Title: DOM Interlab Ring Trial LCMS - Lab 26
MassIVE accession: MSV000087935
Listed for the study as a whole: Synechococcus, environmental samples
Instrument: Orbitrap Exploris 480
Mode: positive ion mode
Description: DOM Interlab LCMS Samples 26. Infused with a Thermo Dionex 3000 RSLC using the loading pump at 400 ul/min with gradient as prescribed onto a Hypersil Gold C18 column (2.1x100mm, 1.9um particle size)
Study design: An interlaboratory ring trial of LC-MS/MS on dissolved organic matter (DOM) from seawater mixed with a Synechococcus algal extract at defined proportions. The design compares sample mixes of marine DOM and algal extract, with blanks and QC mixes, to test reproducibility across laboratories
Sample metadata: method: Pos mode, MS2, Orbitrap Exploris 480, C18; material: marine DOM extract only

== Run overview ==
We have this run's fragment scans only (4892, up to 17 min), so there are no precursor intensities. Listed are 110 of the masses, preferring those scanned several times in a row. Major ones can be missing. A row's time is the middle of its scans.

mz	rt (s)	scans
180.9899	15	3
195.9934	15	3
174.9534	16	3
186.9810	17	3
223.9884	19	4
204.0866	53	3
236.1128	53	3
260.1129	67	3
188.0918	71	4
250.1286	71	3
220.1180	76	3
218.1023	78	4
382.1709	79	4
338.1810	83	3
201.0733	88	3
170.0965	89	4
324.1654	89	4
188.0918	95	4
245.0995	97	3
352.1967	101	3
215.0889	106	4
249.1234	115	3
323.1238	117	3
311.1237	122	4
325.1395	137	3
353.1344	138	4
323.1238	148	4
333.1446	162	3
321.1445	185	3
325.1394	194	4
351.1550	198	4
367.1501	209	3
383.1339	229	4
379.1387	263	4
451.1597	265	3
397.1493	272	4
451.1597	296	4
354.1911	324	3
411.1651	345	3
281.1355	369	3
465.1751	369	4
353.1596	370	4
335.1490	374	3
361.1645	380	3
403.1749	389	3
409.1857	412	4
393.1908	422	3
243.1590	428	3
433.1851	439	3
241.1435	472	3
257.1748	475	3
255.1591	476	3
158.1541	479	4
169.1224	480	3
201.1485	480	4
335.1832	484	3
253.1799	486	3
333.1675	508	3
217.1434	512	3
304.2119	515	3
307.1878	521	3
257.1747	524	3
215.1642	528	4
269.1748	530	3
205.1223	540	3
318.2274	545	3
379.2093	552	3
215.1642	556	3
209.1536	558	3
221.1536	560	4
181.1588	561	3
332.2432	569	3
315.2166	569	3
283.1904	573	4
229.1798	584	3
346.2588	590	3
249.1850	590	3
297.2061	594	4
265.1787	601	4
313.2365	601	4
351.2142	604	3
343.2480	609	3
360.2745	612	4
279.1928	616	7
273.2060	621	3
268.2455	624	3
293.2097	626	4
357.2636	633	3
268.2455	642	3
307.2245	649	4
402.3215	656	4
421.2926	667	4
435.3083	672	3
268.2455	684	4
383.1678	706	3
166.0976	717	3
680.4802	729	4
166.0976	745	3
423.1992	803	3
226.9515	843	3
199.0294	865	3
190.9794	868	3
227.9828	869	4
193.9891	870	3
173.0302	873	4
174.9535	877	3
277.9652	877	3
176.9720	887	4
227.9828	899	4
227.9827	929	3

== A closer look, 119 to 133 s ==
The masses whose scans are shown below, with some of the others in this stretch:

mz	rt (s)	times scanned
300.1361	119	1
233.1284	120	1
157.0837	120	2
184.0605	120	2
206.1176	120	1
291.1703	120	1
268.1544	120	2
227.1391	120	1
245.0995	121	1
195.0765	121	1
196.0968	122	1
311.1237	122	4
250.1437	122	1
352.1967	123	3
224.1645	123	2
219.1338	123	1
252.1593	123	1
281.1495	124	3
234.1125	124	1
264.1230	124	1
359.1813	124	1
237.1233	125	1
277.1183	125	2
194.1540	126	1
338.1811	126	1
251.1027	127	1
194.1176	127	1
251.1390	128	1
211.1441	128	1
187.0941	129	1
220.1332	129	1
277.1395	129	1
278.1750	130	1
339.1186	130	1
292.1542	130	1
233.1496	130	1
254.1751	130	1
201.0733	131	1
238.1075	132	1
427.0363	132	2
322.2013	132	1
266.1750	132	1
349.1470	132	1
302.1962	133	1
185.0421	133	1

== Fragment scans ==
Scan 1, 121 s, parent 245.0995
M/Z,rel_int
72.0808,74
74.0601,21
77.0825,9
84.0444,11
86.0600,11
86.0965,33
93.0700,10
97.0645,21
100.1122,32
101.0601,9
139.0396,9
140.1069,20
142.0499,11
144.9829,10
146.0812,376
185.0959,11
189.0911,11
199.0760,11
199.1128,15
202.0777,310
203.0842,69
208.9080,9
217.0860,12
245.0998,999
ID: Low-mass fragments fit 140.1069 C8H14NO+, 86.0965 C5H12N+, 74.0601 C3H8NO+, 72.0808 C4H10N+.

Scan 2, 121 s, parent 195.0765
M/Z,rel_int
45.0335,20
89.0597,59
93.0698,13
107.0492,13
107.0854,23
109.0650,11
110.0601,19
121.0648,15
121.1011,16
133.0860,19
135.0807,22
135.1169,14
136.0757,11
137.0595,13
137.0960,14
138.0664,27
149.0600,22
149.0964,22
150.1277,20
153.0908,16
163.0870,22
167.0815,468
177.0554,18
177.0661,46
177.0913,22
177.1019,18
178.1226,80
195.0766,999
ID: Tentative composition C9H11N2O3+.
Peaks: 45.0335 C2H5O+ | 107.0854 C8H11+ loss of CN2O3 | 167.0815 C8H11N2O2+ loss of CO | 177.0661 C9H9N2O2+ loss of H2O | 195.0766 C9H11N2O3+ (precursor)

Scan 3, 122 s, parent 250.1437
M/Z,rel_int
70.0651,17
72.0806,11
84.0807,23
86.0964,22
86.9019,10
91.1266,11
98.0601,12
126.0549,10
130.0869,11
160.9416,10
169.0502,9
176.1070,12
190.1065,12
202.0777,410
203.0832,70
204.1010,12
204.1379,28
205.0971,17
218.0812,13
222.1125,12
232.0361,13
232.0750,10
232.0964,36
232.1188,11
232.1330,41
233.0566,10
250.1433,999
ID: Tentative composition C14H20NO3+.

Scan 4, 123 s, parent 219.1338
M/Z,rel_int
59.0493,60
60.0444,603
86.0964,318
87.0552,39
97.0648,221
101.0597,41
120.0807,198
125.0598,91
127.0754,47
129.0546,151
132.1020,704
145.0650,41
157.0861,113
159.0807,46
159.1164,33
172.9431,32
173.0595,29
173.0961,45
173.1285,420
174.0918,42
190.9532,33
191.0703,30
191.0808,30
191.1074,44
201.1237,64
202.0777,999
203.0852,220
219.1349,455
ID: Ion formula C9H19N2O4+; adduct and structure open. Likely class: Carboxylic acids and derivatives.
Peaks: 59.0493 C3H7O+ | 60.0444 C2H6NO+ | 86.0964 C5H12N+ | 97.0648 C6H9O+ | 101.0597 C5H9O2+ | 120.0807 C8H10N+ | 125.0598 C7H9O2+ | 127.0754 C7H11O2+ loss of C2H8N2O2 | 129.0546 C6H9O3+ loss of C3H10N2O | 132.1020 C6H14NO2+ loss of C3H5NO2 | 157.0861 C8H13O3+ loss of CH6N2O | 173.1285 C8H17N2O2+ loss of CH2O2 | 201.1237 C9H17N2O3+ loss of H2O | 219.1349 C9H19N2O4+ (precursor)

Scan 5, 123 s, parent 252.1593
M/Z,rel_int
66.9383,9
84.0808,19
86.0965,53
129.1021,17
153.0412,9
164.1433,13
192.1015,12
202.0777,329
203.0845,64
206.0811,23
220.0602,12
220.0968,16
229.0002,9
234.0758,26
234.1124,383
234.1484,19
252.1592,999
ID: Ion formula C14H22NO3+; adduct and structure open. Another ion of the same compound would help confirm this.

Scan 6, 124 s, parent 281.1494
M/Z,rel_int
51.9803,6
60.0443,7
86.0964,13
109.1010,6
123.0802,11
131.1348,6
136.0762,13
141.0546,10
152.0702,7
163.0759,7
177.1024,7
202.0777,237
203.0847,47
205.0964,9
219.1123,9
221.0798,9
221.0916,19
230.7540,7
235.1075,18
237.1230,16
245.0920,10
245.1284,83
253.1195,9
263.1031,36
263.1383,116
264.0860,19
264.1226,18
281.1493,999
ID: Tentative composition C14H21N2O4+. A better scan would help confirm this.

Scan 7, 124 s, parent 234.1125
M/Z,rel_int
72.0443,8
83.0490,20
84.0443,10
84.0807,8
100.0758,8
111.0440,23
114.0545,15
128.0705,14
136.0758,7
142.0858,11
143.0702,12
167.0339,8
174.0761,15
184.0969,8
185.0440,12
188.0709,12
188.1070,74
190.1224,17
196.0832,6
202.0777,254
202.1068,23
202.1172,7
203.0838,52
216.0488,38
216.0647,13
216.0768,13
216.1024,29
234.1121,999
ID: Tentative composition C13H16NO3+.

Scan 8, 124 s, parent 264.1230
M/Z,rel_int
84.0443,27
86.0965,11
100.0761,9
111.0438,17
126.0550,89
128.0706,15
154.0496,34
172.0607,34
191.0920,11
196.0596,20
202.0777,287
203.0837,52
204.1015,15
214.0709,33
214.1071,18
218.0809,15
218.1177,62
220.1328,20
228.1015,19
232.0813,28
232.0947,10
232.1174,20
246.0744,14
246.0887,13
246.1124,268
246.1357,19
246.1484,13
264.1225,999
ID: Ion formula C14H18NO4+; adduct and structure open.
Peaks: 84.0443 C4H6NO+ | 111.0438 C6H7O2+ | 126.0550 C6H8NO2+ | 128.0706 C6H10NO2+ | 154.0496 C7H8NO3+ | 172.0607 C7H10NO4+ loss of C7H8 | 196.0596 C9H10NO4+ loss of C5H8 | 204.1015 C12H14NO2+ loss of C2H4O2 | 214.1071 C10H16NO4+ loss of C4H2 | 218.0809 C12H12NO3+ loss of C2H6O | 218.1177 C13H16NO2+ loss of CH2O2 | 220.1328 C13H18NO2+ loss of CO2 | 228.1015 C14H14NO2+ loss of 2 H2O | 246.1124 C14H16NO3+ loss of H2O | 264.1225 C14H18NO4+ (precursor)

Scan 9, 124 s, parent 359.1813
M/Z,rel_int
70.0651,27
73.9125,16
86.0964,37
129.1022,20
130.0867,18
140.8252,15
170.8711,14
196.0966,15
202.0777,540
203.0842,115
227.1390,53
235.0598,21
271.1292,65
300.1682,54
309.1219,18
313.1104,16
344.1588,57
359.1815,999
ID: Low-mass fragments fit 86.0964 C5H12N+, 70.0651 C4H8N+.

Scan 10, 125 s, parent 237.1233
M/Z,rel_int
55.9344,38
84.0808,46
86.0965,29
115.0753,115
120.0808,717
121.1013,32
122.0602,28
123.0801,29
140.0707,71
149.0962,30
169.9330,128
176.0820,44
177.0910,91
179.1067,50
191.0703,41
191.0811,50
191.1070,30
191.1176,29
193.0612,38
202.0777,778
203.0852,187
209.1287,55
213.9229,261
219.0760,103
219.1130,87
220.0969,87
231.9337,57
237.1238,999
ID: Tentative composition C12H17N2O3+.

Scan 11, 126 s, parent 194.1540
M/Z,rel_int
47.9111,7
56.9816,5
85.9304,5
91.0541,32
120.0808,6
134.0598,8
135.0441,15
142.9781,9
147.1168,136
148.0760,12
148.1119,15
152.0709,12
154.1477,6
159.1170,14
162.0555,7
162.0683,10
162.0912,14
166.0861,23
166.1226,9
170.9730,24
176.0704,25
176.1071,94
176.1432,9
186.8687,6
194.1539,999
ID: Likely formula C12H19NO ([M+H]+, ion C12H20NO+).
Peaks: 91.0541 C7H7+ | 120.0808 C8H10N+ loss of C4H10O | 147.1168 C11H15+ loss of CH5NO | 148.1119 C10H14N+ loss of C2H6O | 159.1170 C12H15+ loss of H2O + NH3 | 166.1226 C10H16NO+ loss of C2H4 | 176.1432 C12H18N+ loss of H2O | 194.1539 C12H20NO+ (precursor)

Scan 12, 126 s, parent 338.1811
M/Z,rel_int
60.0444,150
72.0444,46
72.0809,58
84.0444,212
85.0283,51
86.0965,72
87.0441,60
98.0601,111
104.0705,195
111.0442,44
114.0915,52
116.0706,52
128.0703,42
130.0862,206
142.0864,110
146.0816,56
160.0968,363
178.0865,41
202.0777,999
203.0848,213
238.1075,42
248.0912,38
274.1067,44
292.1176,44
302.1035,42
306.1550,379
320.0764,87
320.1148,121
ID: Tentative composition C14H28NO8+. This spectrum alone may not be enough to confirm it.
Peaks: 60.0444 C2H6NO+ | 72.0444 C3H6NO+ | 72.0809 C4H10N+ | 84.0444 C4H6NO+ | 85.0283 C4H5O2+ | 86.0965 C5H12N+ | 87.0441 C4H7O2+ | 98.0601 C5H8NO+ | 104.0705 C4H10NO2+ | 111.0442 C6H7O2+ | 114.0915 C6H12NO+ | 116.0706 C5H10NO2+ | 128.0703 C6H10NO2+ | 130.0862 C6H12NO2+ | 142.0864 C7H12NO2+ | 146.0816 C6H12NO3+ | 160.0968 C7H14NO3+ | 178.0865 C10H12NO2+ | 238.1075 C12H16NO4+ | 306.1550 C13H24NO7+ loss of CH4O

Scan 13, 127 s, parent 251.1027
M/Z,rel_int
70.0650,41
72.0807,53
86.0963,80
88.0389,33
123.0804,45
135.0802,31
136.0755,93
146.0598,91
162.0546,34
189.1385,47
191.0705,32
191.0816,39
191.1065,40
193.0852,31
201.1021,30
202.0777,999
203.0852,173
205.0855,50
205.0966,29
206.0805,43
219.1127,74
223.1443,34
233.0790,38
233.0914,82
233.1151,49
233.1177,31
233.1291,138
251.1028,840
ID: Ion formula C12H15N2O4+; adduct and structure open. A better scan would help confirm this.

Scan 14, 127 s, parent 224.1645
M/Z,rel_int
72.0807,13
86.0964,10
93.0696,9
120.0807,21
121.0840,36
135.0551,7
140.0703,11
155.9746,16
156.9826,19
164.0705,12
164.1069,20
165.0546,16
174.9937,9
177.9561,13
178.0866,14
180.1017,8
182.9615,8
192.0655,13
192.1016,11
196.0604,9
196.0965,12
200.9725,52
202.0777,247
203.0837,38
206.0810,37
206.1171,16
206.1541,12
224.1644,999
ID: Tentative composition C13H22NO2+. This spectrum alone may not be enough to confirm it.

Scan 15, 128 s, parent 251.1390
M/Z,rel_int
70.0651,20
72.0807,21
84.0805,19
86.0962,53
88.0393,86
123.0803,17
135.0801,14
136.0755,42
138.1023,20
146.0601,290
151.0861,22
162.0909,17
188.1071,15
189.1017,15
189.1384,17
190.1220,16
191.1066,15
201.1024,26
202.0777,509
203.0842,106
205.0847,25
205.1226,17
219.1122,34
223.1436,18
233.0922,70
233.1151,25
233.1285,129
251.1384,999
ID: Tentative composition C13H19N2O3+. This spectrum alone may not be enough to confirm it.

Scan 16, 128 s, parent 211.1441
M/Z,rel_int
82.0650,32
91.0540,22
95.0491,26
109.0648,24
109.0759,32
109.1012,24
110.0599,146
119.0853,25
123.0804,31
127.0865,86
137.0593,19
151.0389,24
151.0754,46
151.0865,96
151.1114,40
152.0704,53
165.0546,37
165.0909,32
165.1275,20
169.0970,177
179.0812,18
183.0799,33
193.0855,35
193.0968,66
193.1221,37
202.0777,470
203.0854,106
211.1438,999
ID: Likely formula C11H18N2O2 ([M+H]+, ion C11H19N2O2+).

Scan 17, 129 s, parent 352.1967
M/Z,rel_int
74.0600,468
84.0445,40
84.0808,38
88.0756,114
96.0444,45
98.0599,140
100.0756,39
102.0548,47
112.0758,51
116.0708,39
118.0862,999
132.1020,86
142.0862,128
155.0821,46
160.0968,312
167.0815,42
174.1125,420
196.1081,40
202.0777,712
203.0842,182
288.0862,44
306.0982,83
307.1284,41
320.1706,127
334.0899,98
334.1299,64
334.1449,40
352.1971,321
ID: Likely formula C15H29NO8 ([M+H]+, ion C15H30NO8+).
Peaks: 74.0600 C3H8NO+ | 88.0756 C4H10NO+ | 96.0444 C5H6NO+ | 98.0599 C5H8NO+ | 102.0548 C4H8NO2+ | 112.0758 C6H10NO+ | 118.0862 C5H12NO2+ | 132.1020 C6H14NO2+ | 142.0862 C7H12NO2+ | 160.0968 C7H14NO3+ | 174.1125 C8H16NO3+ | 320.1706 C14H26NO7+ loss of CH4O | 352.1971 C15H30NO8+ (precursor)

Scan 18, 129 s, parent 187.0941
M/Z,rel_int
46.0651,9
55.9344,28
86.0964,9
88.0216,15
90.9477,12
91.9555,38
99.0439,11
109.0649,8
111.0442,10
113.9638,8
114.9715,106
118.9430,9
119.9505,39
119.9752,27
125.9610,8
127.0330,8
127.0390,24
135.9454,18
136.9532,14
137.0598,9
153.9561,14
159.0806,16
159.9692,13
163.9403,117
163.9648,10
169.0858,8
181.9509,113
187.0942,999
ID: Likely inorganic or metal-containing ion.

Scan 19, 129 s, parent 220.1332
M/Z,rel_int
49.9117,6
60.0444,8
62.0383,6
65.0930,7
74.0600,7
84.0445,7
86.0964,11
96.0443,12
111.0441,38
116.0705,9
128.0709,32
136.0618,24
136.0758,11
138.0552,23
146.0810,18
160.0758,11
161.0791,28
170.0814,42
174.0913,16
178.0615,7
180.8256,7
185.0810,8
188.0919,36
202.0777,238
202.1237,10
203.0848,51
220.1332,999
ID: Ion formula C13H18NO2+; adduct and structure open. A better scan would help confirm this.

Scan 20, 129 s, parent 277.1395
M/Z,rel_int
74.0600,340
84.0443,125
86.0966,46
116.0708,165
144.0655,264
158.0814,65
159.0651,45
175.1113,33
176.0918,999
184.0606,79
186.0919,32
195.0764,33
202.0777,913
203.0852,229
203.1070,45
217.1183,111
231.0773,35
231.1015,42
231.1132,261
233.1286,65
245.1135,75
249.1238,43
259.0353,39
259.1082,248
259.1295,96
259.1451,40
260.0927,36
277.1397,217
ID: Mass differences fit C2H4O2 to 217.1183, C8H13NO5 to 74.0600. Low-mass fragments fit 158.0814 C7H12NO3+, 144.0655 C6H10NO3+, 116.0708 C5H10NO2+, 84.0443 C4H6NO+, 74.0600 C3H8NO+.

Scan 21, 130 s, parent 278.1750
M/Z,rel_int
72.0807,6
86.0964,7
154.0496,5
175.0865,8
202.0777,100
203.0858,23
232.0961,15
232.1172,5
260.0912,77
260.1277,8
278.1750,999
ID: Low-mass fragments fit 154.0496 C7H8NO3+, 86.0964 C5H12N+, 72.0807 C4H10N+.

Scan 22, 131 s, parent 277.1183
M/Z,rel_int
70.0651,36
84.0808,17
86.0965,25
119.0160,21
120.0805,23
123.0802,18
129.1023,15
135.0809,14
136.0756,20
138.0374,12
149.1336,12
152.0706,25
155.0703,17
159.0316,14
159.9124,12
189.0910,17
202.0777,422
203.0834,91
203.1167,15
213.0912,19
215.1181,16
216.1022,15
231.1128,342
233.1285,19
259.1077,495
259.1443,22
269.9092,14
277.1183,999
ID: Tentative composition C14H17N2O4+.
Peaks: 70.0651 C4H8N+ | 86.0965 C5H12N+ | 120.0805 C8H10N+ | 136.0756 C8H10NO+ | 152.0706 C8H10NO2+ | 231.1128 C13H15N2O2+ loss of CH2O2 | 259.1077 C14H15N2O3+ loss of H2O | 277.1183 C14H17N2O4+ (precursor)

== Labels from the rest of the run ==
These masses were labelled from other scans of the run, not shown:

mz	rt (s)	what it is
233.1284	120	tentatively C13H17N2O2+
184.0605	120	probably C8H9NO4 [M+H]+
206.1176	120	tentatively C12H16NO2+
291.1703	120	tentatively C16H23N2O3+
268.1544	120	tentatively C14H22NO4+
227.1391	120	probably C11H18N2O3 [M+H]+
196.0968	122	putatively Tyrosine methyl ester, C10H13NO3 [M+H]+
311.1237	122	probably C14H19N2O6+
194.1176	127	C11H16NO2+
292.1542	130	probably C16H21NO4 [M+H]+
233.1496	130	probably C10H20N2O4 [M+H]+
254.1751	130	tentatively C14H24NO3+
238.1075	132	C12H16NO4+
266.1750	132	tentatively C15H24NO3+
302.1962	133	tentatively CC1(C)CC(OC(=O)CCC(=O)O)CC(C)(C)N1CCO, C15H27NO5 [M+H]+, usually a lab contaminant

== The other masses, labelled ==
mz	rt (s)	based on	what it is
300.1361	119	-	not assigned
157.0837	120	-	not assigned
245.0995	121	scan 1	not assigned
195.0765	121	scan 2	tentatively C9H11N2O3+
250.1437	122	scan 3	tentatively C14H20NO3+
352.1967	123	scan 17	probably C15H29NO8 [M+H]+
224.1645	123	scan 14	tentatively C13H22NO2+
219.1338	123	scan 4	C9H19N2O4+
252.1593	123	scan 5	probably C14H22NO3+
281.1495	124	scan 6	tentatively C14H21N2O4+
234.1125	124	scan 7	tentatively C13H16NO3+
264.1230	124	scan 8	C14H18NO4+
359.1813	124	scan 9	not assigned
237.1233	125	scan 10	tentatively C12H17N2O3+
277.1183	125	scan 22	tentatively C14H17N2O4+
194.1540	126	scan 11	probably C12H19NO [M+H]+
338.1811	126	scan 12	tentatively C14H28NO8+
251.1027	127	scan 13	probably C12H15N2O4+
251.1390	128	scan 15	tentatively C13H19N2O3+
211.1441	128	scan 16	probably C11H18N2O2 [M+H]+
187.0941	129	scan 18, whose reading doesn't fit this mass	not assigned
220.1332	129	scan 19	probably C13H18NO2+
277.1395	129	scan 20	not assigned
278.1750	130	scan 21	not assigned
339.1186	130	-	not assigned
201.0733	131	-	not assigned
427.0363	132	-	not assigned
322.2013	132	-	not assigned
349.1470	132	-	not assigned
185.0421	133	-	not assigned